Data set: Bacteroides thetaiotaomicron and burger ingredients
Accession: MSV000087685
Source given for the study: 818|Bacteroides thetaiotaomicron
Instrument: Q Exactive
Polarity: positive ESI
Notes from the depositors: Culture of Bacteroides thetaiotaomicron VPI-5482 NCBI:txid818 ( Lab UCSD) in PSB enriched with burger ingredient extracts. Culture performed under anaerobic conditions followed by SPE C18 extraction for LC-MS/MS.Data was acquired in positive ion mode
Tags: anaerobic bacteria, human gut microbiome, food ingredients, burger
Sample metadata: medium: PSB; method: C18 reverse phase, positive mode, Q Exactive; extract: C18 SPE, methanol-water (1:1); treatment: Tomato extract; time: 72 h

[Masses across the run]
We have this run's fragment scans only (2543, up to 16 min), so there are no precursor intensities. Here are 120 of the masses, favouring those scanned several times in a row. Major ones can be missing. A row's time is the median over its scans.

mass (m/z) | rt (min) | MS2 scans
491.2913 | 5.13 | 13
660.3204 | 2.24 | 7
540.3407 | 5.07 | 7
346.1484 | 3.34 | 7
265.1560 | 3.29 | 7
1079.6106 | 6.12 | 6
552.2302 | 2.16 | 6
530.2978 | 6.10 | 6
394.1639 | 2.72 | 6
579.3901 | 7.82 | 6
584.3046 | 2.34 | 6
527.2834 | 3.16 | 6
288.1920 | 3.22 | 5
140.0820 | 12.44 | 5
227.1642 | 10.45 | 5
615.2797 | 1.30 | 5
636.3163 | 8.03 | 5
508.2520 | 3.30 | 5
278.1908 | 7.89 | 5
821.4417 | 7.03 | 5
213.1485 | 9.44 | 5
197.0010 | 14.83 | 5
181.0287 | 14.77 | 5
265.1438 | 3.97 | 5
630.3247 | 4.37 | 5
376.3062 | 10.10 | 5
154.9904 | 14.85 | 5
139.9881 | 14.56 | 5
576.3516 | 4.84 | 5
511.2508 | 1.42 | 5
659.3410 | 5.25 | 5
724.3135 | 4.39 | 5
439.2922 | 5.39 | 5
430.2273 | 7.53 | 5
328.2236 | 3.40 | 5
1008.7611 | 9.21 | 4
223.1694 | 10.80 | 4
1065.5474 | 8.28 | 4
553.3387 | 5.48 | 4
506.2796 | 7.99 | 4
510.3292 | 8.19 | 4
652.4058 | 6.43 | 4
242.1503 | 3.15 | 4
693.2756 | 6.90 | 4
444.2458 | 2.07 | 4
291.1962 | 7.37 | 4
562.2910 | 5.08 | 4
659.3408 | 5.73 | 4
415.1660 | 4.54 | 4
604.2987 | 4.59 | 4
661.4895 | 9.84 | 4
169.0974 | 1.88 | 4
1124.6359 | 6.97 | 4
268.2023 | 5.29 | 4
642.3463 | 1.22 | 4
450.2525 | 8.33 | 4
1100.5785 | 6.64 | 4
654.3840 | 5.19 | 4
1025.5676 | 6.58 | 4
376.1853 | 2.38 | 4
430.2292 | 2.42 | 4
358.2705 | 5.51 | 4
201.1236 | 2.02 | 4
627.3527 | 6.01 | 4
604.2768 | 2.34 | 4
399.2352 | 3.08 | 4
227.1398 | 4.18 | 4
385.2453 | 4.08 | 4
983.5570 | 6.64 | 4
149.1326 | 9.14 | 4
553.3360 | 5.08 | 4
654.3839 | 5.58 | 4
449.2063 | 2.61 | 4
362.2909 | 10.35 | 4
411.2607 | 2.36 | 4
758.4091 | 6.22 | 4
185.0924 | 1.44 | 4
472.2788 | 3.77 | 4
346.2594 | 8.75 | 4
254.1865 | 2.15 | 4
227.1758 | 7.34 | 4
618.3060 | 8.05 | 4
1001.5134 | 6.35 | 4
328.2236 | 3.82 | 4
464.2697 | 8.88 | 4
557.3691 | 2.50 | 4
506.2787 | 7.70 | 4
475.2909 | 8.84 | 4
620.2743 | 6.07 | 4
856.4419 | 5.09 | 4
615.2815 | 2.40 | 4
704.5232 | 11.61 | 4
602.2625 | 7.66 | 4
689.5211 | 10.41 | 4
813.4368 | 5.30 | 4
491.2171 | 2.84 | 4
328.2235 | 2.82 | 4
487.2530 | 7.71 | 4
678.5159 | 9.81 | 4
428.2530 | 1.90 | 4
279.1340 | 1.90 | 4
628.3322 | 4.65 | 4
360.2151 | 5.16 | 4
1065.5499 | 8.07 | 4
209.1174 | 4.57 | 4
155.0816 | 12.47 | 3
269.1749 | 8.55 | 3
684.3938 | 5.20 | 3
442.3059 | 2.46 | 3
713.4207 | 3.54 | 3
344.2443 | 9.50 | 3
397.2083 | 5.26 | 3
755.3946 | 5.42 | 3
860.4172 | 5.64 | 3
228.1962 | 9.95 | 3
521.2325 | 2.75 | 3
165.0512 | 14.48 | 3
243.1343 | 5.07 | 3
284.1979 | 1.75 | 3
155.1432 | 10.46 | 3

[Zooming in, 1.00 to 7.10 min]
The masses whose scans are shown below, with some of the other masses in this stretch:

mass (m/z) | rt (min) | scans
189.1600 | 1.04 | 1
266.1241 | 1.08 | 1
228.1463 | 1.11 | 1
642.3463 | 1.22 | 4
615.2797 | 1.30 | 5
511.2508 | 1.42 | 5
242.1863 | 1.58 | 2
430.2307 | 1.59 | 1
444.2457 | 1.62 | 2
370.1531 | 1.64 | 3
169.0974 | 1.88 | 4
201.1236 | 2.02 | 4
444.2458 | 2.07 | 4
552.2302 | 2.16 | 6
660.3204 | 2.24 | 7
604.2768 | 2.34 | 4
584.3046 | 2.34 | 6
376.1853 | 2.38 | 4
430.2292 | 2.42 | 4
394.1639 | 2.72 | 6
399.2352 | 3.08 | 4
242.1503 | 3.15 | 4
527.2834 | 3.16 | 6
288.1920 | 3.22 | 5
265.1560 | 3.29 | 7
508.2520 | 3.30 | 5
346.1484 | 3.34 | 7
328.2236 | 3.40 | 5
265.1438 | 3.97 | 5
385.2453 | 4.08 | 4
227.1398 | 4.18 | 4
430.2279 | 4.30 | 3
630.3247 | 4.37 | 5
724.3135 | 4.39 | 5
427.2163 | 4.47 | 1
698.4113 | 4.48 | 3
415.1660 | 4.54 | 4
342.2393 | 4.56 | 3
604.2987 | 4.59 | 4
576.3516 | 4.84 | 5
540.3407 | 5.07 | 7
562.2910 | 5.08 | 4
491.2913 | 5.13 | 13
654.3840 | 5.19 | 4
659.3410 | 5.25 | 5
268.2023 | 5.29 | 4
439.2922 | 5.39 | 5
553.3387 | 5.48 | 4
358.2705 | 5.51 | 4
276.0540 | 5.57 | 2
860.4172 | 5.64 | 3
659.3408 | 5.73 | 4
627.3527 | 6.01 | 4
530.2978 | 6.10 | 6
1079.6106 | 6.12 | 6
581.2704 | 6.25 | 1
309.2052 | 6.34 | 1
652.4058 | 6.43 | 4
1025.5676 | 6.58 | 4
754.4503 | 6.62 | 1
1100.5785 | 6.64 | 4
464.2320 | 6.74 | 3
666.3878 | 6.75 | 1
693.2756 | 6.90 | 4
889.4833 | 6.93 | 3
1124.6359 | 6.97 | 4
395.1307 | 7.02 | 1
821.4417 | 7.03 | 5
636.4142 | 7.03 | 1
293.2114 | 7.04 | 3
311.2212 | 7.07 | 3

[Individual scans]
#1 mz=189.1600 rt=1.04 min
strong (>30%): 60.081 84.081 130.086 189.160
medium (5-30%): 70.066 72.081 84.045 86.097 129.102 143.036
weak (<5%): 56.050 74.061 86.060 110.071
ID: Nepsilon,nepsilon,nepsilon-trimethyllysine, C9H20N2O2, [M+H]+, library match (level 2). SMILES C[N+](C)(C)CCCCC(N)C(=O)[O-]. Belongs to Organic acids and derivatives > Carboxylic acids and derivatives.
Assigned peaks: 60.081 = C3H10N+ protonated trimethylamine | 84.081 = C5H10N+ | 86.060 = C4H8NO+ | 86.097 = C5H12N+ | 129.102 = C6H13N2O+ | 130.086 = C6H12NO2+ | 189.160 = C9H21N2O2+ precursor

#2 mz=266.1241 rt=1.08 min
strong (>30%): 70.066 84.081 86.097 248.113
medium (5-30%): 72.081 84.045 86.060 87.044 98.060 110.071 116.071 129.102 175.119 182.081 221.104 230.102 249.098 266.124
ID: Ion C10H20NO7+, likely [M+H]+ of C10H19NO7; structure open.
Assigned peaks: 70.066 = C4H8N+ | 72.081 = C4H10N+ | 84.045 = C4H6NO+ | 84.081 = C5H10N+ | 86.060 = C4H8NO+ | 86.097 = C5H12N+ | 87.044 = C4H7O2+ | 98.060 = C5H8NO+ | 116.071 = C5H10NO2+ | 182.081 = C9H12NO3+ | 230.102 = C10H16NO5+ | 248.113 = C10H18NO6+ | 266.124 = C10H20NO7+ precursor
Ranked candidates for C10H19NO7 [M+H]+: NCCCC(=O)OC(C=O)C(O)C(O)C(O)CO (in silico) (12%) | something else (88%)

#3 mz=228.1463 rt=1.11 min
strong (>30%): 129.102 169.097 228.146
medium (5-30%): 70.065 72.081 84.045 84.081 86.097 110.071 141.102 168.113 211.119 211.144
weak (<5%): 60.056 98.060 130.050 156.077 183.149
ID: Ion C9H18N5O2+, likely [M+H]+ of C9H17N5O2; structure open. Likely class: Carboxylic acids and derivatives.
Assigned peaks: 70.065 = C4H8N+ | 72.081 = C4H10N+ | 84.045 = C4H6NO+ | 84.081 = C5H10N+ | 86.097 = C5H12N+ | 98.060 = C5H8NO+ | 110.071 = C5H8N3+ | 129.102 = C6H13N2O+ | 141.102 = C7H13N2O+ | 168.113 = C8H14N3O+ | 169.097 = C8H13N2O2+ | 211.119 = C9H15N4O2+ | 228.146 = C9H18N5O2+ precursor
Ranked candidates for C9H17N5O2 [M+H]+: CC1NC(=O)C(CCCNC(=N)N)NC1=O (in silico) (13%) | something else (87%)

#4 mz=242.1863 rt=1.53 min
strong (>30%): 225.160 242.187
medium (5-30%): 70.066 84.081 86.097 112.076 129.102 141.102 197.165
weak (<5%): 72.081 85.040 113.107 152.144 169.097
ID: Ion C12H24N3O2+, likely [M+H]+ of C12H23N3O2; structure open.
Assigned peaks: 70.066 = C4H8N+ | 72.081 = C4H10N+ | 84.081 = C5H10N+ | 85.040 = C3H5N2O+ | 86.097 = C5H12N+ | 112.076 = C6H10NO+ | 113.107 = C6H13N2+ | 129.102 = C6H13N2O+ | 141.102 = C7H13N2O+ | 169.097 = C8H13N2O2+ | 197.165 = C11H21N2O+ | 225.160 = C12H21N2O2+ | 242.187 = C12H24N3O2+ precursor
Ranked candidates for C12H23N3O2 [M+H]+: 3-(4-aminobutyl)-6-(2-methylpropyl)piperazine-2,5-dione, CC(C)CC1NC(=O)C(CCCCN)NC1=O (40%) | 3-(4-aminobutyl)-6-[(2S)-butan-2-yl]piperazine-2,5-dione, CCC(C)C1NC(=O)C(CCCCN)NC1=O (in silico) (10%) | something else (50%)

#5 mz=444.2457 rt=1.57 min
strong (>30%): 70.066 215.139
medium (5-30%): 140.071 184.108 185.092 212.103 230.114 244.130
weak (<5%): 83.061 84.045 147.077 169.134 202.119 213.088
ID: Ion C19H34N5O7+, likely [M+H]+ of C19H33N5O7; structure open.
Assigned peaks: 70.066 = C4H8N+ | 140.071 = C7H10NO2+ | 169.134 = C9H17N2O+ | 184.108 = C8H14N3O2+ | 185.092 = C8H13N2O3+ | 202.119 = C8H16N3O3+ | 212.103 = C9H14N3O3+ | 215.139 = C10H19N2O3+ | 230.114 = C9H16N3O4+ | 244.130 = C10H18N3O4+
Ranked candidates for C19H33N5O7 [M+H]+: CC(C)C(NC(=O)C1CCCN1C(=O)C(NC(=O)C(N)CCC(N)=O)C(C)O)C(=O)O (in silico) (11%) | something else (89%)

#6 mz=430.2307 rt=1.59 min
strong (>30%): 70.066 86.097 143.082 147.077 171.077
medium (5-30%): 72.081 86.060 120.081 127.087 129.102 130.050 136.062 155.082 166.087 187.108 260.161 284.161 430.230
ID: Ion C18H32N5O7+, likely [M+H]+ of C18H31N5O7; structure open.
Assigned peaks: 70.066 = C4H8N+ | 72.081 = C4H10N+ | 86.060 = C4H8NO+ | 86.097 = C5H12N+ | 120.081 = C8H10N+ | 127.087 = C6H11N2O+ | 129.102 = C6H13N2O+ | 130.050 = C5H8NO3+ | 136.062 = C5H6N5+ | 143.082 = C6H11N2O2+ | 147.077 = C5H11N2O3+ | 155.082 = C7H11N2O2+ | 166.087 = C9H12NO2+ | 171.077 = C7H11N2O3+ | 187.108 = C8H15N2O3+ | 260.161 = C11H22N3O4+ | 284.161 = C13H22N3O4+ | 430.230 = C18H32N5O7+ precursor

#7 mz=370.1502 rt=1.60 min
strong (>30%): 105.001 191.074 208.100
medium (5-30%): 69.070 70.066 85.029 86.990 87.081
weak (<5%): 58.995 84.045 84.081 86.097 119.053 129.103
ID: Small ions: 87.081 C5H11O+, 85.029 C4H5O2+, 70.066 C4H8N+, 69.070 C5H9+. No confident formula. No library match.

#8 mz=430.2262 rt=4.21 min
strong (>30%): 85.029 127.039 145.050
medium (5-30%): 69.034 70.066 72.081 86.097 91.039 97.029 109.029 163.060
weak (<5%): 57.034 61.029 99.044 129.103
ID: Candidate ion formulas, none certain: C21H36NO6S+, score 0.70. If C21H36NO6S+: assigned ions: 163.060 C6H11O5+, 145.050 C6H9O4+, 127.039 C6H7O3+, 109.029 C6H5O2+, 99.044 C5H7O2+, 97.029 C5H5O2+, 91.039 C3H7O3+, 86.097 C5H12N+, 85.029 C4H5O2+, 72.081 C4H10N+, 70.066 C4H8N+, 69.034 C4H5O+, 61.029 C2H5O2+. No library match.

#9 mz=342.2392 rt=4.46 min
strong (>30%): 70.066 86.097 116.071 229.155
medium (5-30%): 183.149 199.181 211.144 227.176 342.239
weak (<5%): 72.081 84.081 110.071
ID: Ion C17H32N3O4+, likely [M+H]+ of C17H31N3O4; structure open. Likely class: Carboxylic acids and derivatives.
Assigned peaks: 70.066 = C4H8N+ | 72.081 = C4H10N+ | 86.097 = C5H12N+ | 116.071 = C5H10NO2+ | 183.149 = C10H19N2O+ | 199.181 = C11H23N2O+ | 211.144 = C11H19N2O2+ | 227.176 = C12H23N2O2+ | 229.155 = C11H21N2O3+ | 342.239 = C17H32N3O4+ precursor
Ranked candidates for C17H31N3O4 [M+H]+: diprotin A, CCC(C)C(N)C(=O)N1CCCC1C(=O)NC(C(=O)O)C(C)CC (13%) | Ile-Leu-Pro, CCC(C)C(N)C(=O)NC(CC(C)C)C(=O)N1CCCC1C(=O)O (5%) | Ile-Ile-Pro, CCC(C)C(N)C(=O)NC(C(=O)N1CCCC1C(=O)O)C(C)CC (4%) | something else (78%)

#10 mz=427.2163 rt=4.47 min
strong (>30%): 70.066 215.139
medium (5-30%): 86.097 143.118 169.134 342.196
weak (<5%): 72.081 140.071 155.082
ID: Best ion formula, uncertain: C17H32N4NaO7+. This ion alone may not settle the call.
Assigned peaks: 70.066 = C4H8N+ | 72.081 = C4H10N+ | 86.097 = C5H12N+ | 143.118 = C7H15N2O+ | 155.082 = C7H11N2O2+ | 169.134 = C9H17N2O+ | 215.139 = C10H19N2O3+

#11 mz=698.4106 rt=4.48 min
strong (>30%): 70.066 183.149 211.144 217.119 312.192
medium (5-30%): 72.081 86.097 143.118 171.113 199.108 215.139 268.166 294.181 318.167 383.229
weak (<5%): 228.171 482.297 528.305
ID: Ion C32H56N7O10+, likely [M+H]+ of C32H55N7O10; structure open.
Assigned peaks: 70.066 = C4H8N+ | 72.081 = C4H10N+ | 86.097 = C5H12N+ | 143.118 = C7H15N2O+ | 171.113 = C8H15N2O2+ | 183.149 = C10H19N2O+ | 199.108 = C9H15N2O3+ | 211.144 = C11H19N2O2+ | 215.139 = C10H19N2O3+ | 217.119 = C9H17N2O4+ | 268.166 = C13H22N3O3+ | 294.181 = C15H24N3O3+ | 312.192 = C15H26N3O4+

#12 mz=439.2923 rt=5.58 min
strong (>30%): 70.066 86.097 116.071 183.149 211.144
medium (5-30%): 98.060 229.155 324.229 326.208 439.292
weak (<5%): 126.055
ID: Ion C22H39N4O5+, likely [M+H]+ of C22H38N4O5; structure open. Likely class: Polypeptides.
Assigned peaks: 70.066 = C4H8N+ | 86.097 = C5H12N+ | 98.060 = C5H8NO+ | 116.071 = C5H10NO2+ | 126.055 = C6H8NO2+ | 183.149 = C10H19N2O+ | 211.144 = C11H19N2O2+ | 229.155 = C11H21N2O3+ | 324.229 = C17H30N3O3+ | 326.208 = C16H28N3O4+ | 439.292 = C22H39N4O5+ precursor
Ranked candidates for C22H38N4O5 [M+H]+: CC(C)CC(N)C(=O)N1CCCC1C(=O)NC(CC(C)C)C(=O)N1CCCC1C(=O)O (in silico) (7%) | CCC(C)C(N)C(=O)N1CCCC1C(=O)NC(CC(C)C)C(=O)N1CCCC1C(=O)O (in silico) (4%) | CCC(C)C(NC(=O)C1CCCN1C(=O)C(N)CC(C)C)C(=O)N1CCCC1C(=O)O (in silico) (3%) | something else (86%)

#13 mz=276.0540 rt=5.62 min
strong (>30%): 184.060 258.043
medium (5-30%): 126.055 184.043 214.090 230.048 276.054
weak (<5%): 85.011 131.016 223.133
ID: Ion C10H14NO6S+, likely [M+H]+ of C10H13NO6S; structure open. Likely class: Carboxylic acids and derivatives.
Assigned peaks: 85.011 = C4H5S+ | 126.055 = C6H8NO2+ | 184.043 = C8H10NO2S+ | 184.060 = C8H10NO4+ | 230.048 = C9H12NO4S+ | 258.043 = C10H12NO5S+ | 276.054 = C10H14NO6S+ precursor

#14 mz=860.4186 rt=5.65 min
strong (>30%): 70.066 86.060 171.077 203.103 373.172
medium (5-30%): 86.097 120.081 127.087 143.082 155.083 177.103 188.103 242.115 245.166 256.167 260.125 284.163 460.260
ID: Ion C39H58N9O13+, likely [M+H]+ of C39H57N9O13; structure open. Likely class: Polypeptides.
Assigned peaks: 70.066 = C4H8N+ | 86.060 = C4H8NO+ | 86.097 = C5H12N+ | 120.081 = C8H10N+ | 127.087 = C6H11N2O+ | 143.082 = C6H11N2O2+ | 155.083 = C7H11N2O2+ | 171.077 = C7H11N2O3+ | 177.103 = C10H13N2O+ | 188.103 = C7H14N3O3+ | 203.103 = C8H15N2O4+ | 242.115 = C11H12N7+ | 284.163 = C14H18N7+ | 460.260 = C28H34N3O3+

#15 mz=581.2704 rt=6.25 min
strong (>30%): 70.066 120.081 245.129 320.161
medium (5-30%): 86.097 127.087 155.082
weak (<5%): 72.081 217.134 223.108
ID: Small ions: 155.082 C7H11N2O2+, 127.087 C6H11N2O+, 120.081 C8H10N+, 86.097 C5H12N+, 70.066 C4H8N+. Often a marker: 120.081 (phenylalanine immonium), 70.066 (proline immonium); isomers are possible. No confident formula. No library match.

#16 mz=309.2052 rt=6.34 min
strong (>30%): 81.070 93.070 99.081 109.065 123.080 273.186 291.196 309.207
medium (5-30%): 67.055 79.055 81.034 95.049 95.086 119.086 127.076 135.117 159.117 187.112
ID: Neutral losses: H2O to 291.196. Small ions: 159.117 C12H15+, 135.117 C10H15+, 127.076 C7H11O2+, 123.080 C8H11O+, 119.086 C9H11+, 109.065 C7H9O+, 99.081 C6H11O+, 95.086 C7H11+, 95.049 C6H7O+, 93.070 C7H9+, 81.070 C6H9+, 81.034 C5H5O+, 79.055 C6H7+, 67.055 C5H7+. No confident formula. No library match.

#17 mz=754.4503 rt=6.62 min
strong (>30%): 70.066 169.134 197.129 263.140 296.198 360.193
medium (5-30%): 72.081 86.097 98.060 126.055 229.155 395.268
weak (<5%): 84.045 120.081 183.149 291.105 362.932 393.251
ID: The ion is C39H60N7O8+. Likely class: Polypeptides. A better scan would help confirm this.
Assigned peaks: 70.066 = C4H8N+ | 72.081 = C4H10N+ | 86.097 = C5H12N+ | 98.060 = C5H8NO+ | 126.055 = C6H8NO2+ | 169.134 = C9H17N2O+ | 197.129 = C10H17N2O2+ | 229.155 = C11H21N2O3+ | 263.140 = C14H19N2O3+ | 296.198 = C15H26N3O3+

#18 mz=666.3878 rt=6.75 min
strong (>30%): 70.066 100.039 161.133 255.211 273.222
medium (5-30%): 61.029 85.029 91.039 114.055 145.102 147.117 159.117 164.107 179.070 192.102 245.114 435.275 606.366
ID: Best ion formula, uncertain: C35H56NO11+.
Assigned peaks: 61.029 = C2H5O2+ | 70.066 = C4H8N+ | 85.029 = C4H5O2+ | 91.039 = C3H7O3+ | 100.039 = C4H6NO2+ | 114.055 = C5H8NO2+ | 145.102 = C11H13+ | 147.117 = C11H15+ | 159.117 = C12H15+ | 161.133 = C12H17+ | 164.107 = C10H14NO+ | 179.070 = C10H11O3+ | 192.102 = C11H14NO2+ | 255.211 = C19H27+ | 273.222 = C19H29O+ | 435.275 = C25H39O6+ | 606.366 = C33H52NO9+

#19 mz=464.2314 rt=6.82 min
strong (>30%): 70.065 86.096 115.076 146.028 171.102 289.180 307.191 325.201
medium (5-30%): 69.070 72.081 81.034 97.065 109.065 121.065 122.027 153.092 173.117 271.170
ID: Ion C21H38NO8S+, likely [M+H]+ of C21H37NO8S; structure open.
Assigned peaks: 69.070 = C5H9+ | 70.065 = C4H8N+ | 72.081 = C4H10N+ | 81.034 = C5H5O+ | 86.096 = C5H12N+ | 97.065 = C6H9O+ | 109.065 = C7H9O+ | 115.076 = C6H11O2+ | 121.065 = C8H9O+ | 122.027 = C3H8NO2S+ | 146.028 = C5H8NO2S+ | 153.092 = C9H13O2+ | 171.102 = C9H15O3+ | 173.117 = C9H17O3+ | 271.170 = C18H23O2+ | 289.180 = C18H25O3+ | 307.191 = C18H27O4+ | 325.201 = C18H29O5+

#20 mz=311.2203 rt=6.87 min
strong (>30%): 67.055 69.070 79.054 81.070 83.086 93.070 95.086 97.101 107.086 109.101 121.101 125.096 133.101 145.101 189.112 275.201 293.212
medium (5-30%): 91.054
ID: Small ions: 133.101 C10H13+, 125.096 C8H13O+, 121.101 C9H13+, 109.101 C8H13+, 107.086 C8H11+, 97.101 C7H13+, 95.086 C7H11+, 93.070 C7H9+, 91.054 C7H7+, 83.086 C6H11+, 81.070 C6H9+, 79.054 C6H7+, 69.070 C5H9+, 67.055 C5H7+. Often a marker: 91.054 (benzyl or tropylium); isomers are possible. No confident formula. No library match.

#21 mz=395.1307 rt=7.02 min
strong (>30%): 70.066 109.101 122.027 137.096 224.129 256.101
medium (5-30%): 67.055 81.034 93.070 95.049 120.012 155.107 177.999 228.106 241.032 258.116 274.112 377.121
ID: Best ion formula, uncertain: C15H27N2O6S2+.
Assigned peaks: 67.055 = C5H7+ | 70.066 = C4H8N+ | 81.034 = C5H5O+ | 93.070 = C7H9+ | 95.049 = C6H7O+ | 109.101 = C8H13+ | 120.012 = C3H6NO2S+ | 122.027 = C3H8NO2S+ | 137.096 = C9H13O+ | 155.107 = C9H15O2+ | 177.999 = C5H8NO2S2+ | 224.129 = C12H18NO3+ | 228.106 = C11H18NO2S+ | 241.032 = C6H13N2O4S2+ | 256.101 = C12H18NO3S+ | 258.116 = C12H20NO3S+ | 274.112 = C12H20NO4S+ | 377.121 = C15H25N2O5S2+

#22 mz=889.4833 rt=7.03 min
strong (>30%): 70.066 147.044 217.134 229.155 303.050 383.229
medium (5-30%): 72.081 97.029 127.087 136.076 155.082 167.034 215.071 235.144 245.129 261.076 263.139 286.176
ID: Best ion formula, uncertain: C46H65N8O10+.
Assigned peaks: 70.066 = C4H8N+ | 72.081 = C4H10N+ | 97.029 = C5H5O2+ | 127.087 = C6H11N2O+ | 136.076 = C8H10NO+ | 147.044 = C9H7O2+ | 155.082 = C7H11N2O2+ | 167.034 = C8H7O4+ | 215.071 = C13H11O3+ | 217.134 = C13H17N2O+ | 229.155 = C11H21N2O3+ | 235.144 = C13H19N2O2+ | 245.129 = C14H17N2O2+ | 261.076 = C14H13O5+ | 263.139 = C14H19N2O3+ | 286.176 = C13H24N3O4+ | 303.050 = C15H11O7+

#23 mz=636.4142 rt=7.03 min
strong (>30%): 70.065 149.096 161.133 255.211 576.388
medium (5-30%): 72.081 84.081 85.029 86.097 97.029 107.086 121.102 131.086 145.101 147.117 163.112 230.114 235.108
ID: Small ions: 163.112 C11H15O+, 161.133 C12H17+, 149.096 C10H13O+, 147.117 C11H15+, 145.101 C11H13+, 131.086 C10H11+, 121.102 C9H13+, 107.086 C8H11+, 97.029 C5H5O2+, 86.097 C5H12N+, 85.029 C4H5O2+, 84.081 C5H10N+, 72.081 C4H10N+, 70.065 C4H8N+. Often a marker: 86.097 (leucine or isoleucine immonium), 84.081 (lysine or pipecolate immonium), 70.065 (proline immonium); isomers are possible. No confident formula. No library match.

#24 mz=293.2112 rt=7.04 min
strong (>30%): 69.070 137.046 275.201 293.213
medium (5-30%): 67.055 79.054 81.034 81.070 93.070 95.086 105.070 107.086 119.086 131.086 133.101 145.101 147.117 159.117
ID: The ion is C18H29O3+. Likely class: Fatty Acyls.
Assigned peaks: 67.055 = C5H7+ | 69.070 = C5H9+ | 79.054 = C6H7+ | 81.034 = C5H5O+ | 81.070 = C6H9+ | 93.070 = C7H9+ | 95.086 = C7H11+ | 105.070 = C8H9+ | 107.086 = C8H11+ | 119.086 = C9H11+ | 131.086 = C10H11+ | 133.101 = C10H13+ | 145.101 = C11H13+ | 147.117 = C11H15+ | 159.117 = C12H15+ | 275.201 = C18H27O2+ | 293.213 = C18H29O3+ precursor

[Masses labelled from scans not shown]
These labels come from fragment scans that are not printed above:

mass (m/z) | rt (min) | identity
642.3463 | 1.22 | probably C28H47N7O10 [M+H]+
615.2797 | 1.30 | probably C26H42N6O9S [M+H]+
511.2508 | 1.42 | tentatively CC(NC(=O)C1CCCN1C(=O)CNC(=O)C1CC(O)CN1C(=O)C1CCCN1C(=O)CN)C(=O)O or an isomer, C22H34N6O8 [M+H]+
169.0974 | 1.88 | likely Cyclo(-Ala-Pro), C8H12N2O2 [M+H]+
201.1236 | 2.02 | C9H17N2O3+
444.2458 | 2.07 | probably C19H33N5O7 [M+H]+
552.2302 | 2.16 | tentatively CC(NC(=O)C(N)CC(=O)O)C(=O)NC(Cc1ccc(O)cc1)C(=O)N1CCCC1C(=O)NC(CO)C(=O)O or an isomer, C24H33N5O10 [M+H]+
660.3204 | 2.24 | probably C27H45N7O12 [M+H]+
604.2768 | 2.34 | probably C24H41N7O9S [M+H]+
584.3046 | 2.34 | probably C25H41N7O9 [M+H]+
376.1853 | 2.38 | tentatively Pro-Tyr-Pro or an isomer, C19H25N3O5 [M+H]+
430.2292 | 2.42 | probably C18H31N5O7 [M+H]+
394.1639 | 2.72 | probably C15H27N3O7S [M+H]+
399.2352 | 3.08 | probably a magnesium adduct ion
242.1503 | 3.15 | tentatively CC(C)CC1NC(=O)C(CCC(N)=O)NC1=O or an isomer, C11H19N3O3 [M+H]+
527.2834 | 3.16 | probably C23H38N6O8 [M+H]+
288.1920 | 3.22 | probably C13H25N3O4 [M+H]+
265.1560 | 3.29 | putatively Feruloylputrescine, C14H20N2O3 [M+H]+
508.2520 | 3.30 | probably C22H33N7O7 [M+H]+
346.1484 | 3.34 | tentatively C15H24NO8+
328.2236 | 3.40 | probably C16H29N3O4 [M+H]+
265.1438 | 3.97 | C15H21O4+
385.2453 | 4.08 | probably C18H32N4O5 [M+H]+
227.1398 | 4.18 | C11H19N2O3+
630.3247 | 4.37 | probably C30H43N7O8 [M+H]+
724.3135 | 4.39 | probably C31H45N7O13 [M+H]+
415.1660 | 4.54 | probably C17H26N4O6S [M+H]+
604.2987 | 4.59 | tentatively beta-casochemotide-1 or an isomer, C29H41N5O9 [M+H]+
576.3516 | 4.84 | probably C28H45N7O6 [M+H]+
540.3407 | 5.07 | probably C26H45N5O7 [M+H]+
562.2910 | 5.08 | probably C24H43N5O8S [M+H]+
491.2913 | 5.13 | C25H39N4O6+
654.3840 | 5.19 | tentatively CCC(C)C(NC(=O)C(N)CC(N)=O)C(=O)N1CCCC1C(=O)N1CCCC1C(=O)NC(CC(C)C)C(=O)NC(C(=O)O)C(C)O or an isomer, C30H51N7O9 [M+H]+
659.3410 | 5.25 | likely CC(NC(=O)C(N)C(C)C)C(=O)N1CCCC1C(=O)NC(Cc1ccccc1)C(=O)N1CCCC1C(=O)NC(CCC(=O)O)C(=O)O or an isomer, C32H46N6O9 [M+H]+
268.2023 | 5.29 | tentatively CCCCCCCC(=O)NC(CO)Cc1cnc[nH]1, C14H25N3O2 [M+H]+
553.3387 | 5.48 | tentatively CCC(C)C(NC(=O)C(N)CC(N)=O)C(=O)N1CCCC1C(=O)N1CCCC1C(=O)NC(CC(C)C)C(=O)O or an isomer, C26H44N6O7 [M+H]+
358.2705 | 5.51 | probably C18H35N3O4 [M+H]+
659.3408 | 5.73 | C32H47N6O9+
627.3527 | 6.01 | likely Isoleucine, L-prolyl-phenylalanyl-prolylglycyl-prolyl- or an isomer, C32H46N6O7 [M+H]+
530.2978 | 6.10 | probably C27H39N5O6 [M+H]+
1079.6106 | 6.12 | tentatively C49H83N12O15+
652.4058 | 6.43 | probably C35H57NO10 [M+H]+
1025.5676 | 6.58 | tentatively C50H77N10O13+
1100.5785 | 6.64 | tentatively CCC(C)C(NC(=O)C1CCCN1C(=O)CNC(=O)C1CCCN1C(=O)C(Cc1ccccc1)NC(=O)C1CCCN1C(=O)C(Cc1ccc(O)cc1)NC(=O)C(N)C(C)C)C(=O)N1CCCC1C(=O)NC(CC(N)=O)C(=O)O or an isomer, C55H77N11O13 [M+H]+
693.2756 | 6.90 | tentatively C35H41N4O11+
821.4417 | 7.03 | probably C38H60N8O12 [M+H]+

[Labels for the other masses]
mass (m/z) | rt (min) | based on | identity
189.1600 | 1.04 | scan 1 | putatively Nepsilon,nepsilon,nepsilon-trimethyllysine, C9H20N2O2 [M+H]+
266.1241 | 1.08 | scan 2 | probably C10H19NO7 [M+H]+
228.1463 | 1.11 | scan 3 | probably C9H17N5O2 [M+H]+
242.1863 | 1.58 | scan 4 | probably C12H23N3O2 [M+H]+
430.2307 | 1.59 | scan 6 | probably C18H31N5O7 [M+H]+
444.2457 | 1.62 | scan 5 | probably C19H33N5O7 [M+H]+
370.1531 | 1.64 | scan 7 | unlabelled
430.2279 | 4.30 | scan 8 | unlabelled
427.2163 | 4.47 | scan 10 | tentatively C17H32N4NaO7+
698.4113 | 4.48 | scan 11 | probably C32H55N7O10 [M+H]+
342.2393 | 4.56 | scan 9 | probably C17H31N3O4 [M+H]+
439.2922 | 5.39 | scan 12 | probably C22H38N4O5 [M+H]+
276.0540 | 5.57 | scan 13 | probably C10H13NO6S [M+H]+
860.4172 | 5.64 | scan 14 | probably C39H57N9O13 [M+H]+
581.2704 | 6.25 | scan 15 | unlabelled
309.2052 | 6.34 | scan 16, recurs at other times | unlabelled (perhaps background, or a peak's tail)
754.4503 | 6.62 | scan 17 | probably C39H60N7O8+
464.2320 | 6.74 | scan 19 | probably C21H37NO8S [M+H]+
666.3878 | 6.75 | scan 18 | tentatively C35H56NO11+
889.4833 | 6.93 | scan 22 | tentatively C46H65N8O10+
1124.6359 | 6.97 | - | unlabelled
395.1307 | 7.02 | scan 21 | tentatively C15H27N2O6S2+
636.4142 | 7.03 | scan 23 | unlabelled
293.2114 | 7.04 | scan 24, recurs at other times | C18H29O3+ (perhaps background, or a peak's tail)
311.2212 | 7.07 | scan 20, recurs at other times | unlabelled (perhaps background, or a peak's tail)